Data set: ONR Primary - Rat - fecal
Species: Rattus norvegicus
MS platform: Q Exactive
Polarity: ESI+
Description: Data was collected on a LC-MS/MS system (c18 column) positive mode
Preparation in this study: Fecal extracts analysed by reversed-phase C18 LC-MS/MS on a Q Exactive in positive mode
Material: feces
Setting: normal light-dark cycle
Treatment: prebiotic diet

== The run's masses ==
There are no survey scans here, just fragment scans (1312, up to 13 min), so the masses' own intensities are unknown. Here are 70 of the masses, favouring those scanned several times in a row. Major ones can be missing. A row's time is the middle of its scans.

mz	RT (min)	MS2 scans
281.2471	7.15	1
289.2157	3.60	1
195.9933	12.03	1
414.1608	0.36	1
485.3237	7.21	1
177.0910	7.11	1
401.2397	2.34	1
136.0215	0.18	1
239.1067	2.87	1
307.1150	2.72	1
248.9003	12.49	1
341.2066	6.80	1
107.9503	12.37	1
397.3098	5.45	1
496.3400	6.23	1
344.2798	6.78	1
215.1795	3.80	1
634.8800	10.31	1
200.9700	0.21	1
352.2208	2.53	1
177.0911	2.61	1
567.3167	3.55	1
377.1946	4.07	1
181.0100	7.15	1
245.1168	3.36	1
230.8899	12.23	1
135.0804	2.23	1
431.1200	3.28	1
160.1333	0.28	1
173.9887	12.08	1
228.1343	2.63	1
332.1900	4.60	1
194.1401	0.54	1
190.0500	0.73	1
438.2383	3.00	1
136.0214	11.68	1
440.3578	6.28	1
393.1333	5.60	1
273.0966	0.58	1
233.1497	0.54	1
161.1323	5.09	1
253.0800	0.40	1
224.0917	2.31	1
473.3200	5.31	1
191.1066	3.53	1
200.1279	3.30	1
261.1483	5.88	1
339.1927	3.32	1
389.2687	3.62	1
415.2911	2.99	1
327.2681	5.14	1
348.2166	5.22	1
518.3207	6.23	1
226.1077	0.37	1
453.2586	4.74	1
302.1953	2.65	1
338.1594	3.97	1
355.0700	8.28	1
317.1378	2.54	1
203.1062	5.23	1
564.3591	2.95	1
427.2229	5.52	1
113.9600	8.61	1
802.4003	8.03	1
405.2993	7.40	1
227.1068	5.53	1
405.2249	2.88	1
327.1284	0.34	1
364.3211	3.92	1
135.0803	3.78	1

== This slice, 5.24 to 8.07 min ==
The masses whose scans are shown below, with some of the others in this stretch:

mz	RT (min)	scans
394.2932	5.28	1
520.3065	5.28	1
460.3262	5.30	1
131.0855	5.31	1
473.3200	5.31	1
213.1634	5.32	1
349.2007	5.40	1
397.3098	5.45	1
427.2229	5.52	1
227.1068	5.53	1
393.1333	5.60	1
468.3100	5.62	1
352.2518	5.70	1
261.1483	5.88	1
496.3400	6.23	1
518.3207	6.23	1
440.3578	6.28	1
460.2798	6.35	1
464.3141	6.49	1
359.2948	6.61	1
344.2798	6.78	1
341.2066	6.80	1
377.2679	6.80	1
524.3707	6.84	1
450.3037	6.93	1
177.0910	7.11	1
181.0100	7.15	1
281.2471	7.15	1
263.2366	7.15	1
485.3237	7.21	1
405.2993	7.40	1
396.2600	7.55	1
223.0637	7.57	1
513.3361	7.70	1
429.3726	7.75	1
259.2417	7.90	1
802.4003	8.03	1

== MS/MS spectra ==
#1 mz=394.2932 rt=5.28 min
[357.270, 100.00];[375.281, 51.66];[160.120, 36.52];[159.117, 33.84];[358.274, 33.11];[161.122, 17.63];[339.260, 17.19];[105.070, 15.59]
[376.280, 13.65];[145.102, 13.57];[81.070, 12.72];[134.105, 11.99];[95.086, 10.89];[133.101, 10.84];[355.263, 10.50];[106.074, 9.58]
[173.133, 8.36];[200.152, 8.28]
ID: Small ions: 173.133 C13H17+, 159.117 C12H15+, 145.102 C11H13+, 133.101 C10H13+, 105.070 C8H9+, 95.086 C7H11+, 81.070 C6H9+.

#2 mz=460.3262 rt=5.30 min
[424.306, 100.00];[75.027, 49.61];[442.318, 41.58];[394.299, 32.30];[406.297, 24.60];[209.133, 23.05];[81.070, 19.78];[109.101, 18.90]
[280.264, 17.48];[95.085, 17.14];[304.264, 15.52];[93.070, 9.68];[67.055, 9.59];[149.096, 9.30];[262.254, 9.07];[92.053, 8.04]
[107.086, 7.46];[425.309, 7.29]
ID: Losses from the precursor: 2 H2O to 424.306, C6H12O6 to 280.264. Small ions: 149.096 C10H13O+, 109.101 C8H13+, 107.086 C8H11+, 95.085 C7H11+, 93.070 C7H9+, 81.070 C6H9+, 67.055 C5H7+.

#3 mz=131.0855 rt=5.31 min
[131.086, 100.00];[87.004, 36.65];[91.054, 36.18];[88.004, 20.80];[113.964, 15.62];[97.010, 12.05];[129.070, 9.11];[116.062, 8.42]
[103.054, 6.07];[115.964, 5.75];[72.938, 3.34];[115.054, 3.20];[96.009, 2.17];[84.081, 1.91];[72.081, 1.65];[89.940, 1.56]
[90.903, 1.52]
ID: Best ion formula, uncertain: C10H11+.

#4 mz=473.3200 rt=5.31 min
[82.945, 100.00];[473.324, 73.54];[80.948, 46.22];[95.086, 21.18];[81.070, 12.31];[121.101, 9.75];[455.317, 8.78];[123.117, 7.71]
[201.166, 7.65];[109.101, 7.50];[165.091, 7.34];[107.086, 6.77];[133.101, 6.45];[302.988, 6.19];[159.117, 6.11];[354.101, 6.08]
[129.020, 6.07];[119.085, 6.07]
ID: Small ions: 159.117 C12H15+, 133.101 C10H13+, 123.117 C9H15+, 121.101 C9H13+, 119.085 C9H11+, 109.101 C8H13+, 107.086 C8H11+, 95.086 C7H11+, 81.070 C6H9+.

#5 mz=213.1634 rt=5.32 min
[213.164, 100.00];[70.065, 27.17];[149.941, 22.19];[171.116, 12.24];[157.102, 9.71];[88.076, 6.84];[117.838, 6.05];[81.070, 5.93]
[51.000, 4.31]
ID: Losses from the precursor: C3H6 to 171.116, C4H8 to 157.102. Small ions: 171.116 C13H15+, 157.102 C12H13+, 81.070 C6H9+.

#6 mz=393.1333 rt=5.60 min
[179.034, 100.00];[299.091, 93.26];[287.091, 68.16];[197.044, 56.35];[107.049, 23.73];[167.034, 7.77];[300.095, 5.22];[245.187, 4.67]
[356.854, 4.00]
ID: Composition C23H21O6+; not identified further.
Peak assignments: 299.091 C17H15O5+ loss of C6H6O | 287.091 C16H15O5+ | 197.044 C9H9O5+ | 179.034 C9H7O4+ | 167.034 C8H7O4+ | 107.049 C7H7O+

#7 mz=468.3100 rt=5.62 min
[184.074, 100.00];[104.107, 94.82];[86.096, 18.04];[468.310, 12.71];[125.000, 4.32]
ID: C22H47NO7P, seen as [M]+: LPC 14:0.
Peak assignments: 468.310 C22H47NO7P+ precursor | 184.074 C5H15NO4P+ | 125.000 C2H6O4P+ | 104.107 C5H14NO+ | 86.096 C5H12N+

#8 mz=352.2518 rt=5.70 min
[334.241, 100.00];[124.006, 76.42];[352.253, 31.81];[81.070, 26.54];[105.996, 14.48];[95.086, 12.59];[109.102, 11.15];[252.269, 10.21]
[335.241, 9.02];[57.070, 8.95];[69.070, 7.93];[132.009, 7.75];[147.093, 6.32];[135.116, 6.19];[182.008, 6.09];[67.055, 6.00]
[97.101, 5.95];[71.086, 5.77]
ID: C17H38NO4S+; most likely C17H37NO4S as [M+H]+. No structure assigned.
Peak assignments: 352.253 C17H38NO4S+ precursor | 334.241 C17H36NO3S+ loss of H2O | 252.269 C17H34N+ | 135.116 C10H15+ | 124.006 C2H6NO3S+ | 109.102 C8H13+ | 105.996 C2H4NO2S+ | 97.101 C7H13+ | 95.086 C7H11+ | 81.070 C6H9+ | 71.086 C5H11+ | 69.070 C5H9+ | 67.055 C5H7+ | 57.070 C4H9+

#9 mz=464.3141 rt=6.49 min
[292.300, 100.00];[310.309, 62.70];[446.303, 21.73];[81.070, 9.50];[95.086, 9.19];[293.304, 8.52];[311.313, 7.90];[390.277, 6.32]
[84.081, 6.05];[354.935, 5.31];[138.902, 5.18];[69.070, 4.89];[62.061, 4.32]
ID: C23H47NO6P+; most likely C23H46NO6P as [M+H]+. No structure assigned.
Peak assignments: 446.303 C23H45NO5P+ loss of H2O | 390.277 C20H41NO4P+ loss of C3H6O2 | 292.300 C20H38N+ | 95.086 C7H11+ | 84.081 C5H10N+ | 81.070 C6H9+ | 69.070 C5H9+ | 62.061 C2H8NO+
Chance of each structure for C23H46NO6P [M+H]+: 13% CCCCCC=CCC=CCCCCCCCCNCCOP(=O)(O)OCC(O)CO (in silico) | 87% not listed

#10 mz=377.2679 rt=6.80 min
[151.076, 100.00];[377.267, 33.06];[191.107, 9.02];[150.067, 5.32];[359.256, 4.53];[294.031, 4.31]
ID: Composition C23H37O4+; not identified further.
Peak assignments: 377.267 C23H37O4+ precursor | 191.107 C12H15O2+ | 151.076 C9H11O2+

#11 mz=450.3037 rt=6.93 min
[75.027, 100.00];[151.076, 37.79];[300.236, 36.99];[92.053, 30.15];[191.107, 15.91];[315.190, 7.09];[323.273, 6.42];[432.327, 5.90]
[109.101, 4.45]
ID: C26H44NO3S+; most likely C26H43NO3S as [M+H]+. No structure assigned.
Peak assignments: 323.273 C24H35+ | 300.236 C17H34NOS+ | 191.107 C12H15O2+ | 151.076 C9H11O2+ | 109.101 C8H13+ | 92.053 C3H10NS+ | 75.027 C3H7S+

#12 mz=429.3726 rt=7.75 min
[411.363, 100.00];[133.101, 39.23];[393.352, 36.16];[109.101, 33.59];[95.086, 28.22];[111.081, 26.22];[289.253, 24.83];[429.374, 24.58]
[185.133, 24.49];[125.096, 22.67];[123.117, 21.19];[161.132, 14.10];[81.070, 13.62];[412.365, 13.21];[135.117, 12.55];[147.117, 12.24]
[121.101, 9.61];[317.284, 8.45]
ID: C29H49O2+; most likely C29H48O2 as [M+H]+. No structure assigned.
Peak assignments: 429.374 C29H49O2+ precursor | 411.363 C29H47O+ loss of H2O | 393.352 C29H45+ loss of 2 H2O | 317.284 C22H37O+ | 289.253 C20H33O+ | 185.133 C14H17+ | 161.132 C12H17+ | 147.117 C11H15+ | 135.117 C10H15+ | 133.101 C10H13+ | 125.096 C8H13O+ | 123.117 C9H15+ | 121.101 C9H13+ | 111.081 C7H11O+ | 109.101 C8H13+ | 95.086 C7H11+ | 81.070 C6H9+

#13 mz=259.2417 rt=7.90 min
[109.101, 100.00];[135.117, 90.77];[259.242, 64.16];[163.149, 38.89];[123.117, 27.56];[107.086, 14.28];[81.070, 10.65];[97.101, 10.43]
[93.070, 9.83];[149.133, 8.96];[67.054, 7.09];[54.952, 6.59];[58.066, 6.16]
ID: Composition C19H31+; not identified further.
Peak assignments: 259.242 C19H31+ precursor | 163.149 C12H19+ loss of C7H12 | 149.133 C11H17+ | 135.117 C10H15+ | 123.117 C9H15+ | 109.101 C8H13+ | 107.086 C8H11+ | 97.101 C7H13+ | 93.070 C7H9+ | 81.070 C6H9+ | 67.054 C5H7+

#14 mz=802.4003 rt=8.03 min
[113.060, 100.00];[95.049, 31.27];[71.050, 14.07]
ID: Small ions: 113.060 C6H9O2+, 95.049 C6H7O+, 71.050 C4H7O+.

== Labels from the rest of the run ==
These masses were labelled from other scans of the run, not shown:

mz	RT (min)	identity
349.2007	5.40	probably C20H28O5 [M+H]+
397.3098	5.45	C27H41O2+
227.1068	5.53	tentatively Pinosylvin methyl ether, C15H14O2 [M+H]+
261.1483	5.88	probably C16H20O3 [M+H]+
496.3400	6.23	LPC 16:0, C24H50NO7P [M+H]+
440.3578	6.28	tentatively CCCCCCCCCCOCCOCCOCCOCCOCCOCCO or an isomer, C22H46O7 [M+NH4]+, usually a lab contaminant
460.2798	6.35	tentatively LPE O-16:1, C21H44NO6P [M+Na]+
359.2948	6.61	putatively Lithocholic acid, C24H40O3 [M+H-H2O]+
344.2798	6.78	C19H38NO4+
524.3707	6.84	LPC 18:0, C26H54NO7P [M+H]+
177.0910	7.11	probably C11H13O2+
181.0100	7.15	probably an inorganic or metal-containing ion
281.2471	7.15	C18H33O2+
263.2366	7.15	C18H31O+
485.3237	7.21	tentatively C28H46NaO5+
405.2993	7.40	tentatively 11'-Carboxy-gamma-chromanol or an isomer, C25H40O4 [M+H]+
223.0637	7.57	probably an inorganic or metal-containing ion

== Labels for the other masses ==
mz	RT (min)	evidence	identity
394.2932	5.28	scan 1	no label
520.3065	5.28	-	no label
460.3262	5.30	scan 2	no label
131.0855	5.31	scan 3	tentatively C10H11+
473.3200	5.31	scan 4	no label
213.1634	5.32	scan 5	no label
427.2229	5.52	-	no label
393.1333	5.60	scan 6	C23H21O6+
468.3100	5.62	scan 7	putatively LPC 14:0, C22H47NO7P [M]+
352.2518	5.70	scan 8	probably C17H37NO4S [M+H]+
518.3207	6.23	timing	probably [M+Na]+ of the molecule that gives 496.3400 (LPC 16:0)
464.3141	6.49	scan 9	probably C23H46NO6P [M+H]+
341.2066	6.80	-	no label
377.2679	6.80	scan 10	C23H37O4+
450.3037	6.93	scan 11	probably C26H43NO3S [M+H]+
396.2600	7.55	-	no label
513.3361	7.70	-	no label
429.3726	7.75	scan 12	probably C29H48O2 [M+H]+
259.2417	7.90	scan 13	C19H31+
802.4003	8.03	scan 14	no label

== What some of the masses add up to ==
- At 6.23 min, 2 masses probably come from one molecule, LPC 16:0 (C24H50NO7P): 496.3400 [M+H]+ and 518.3207 [M+Na]+.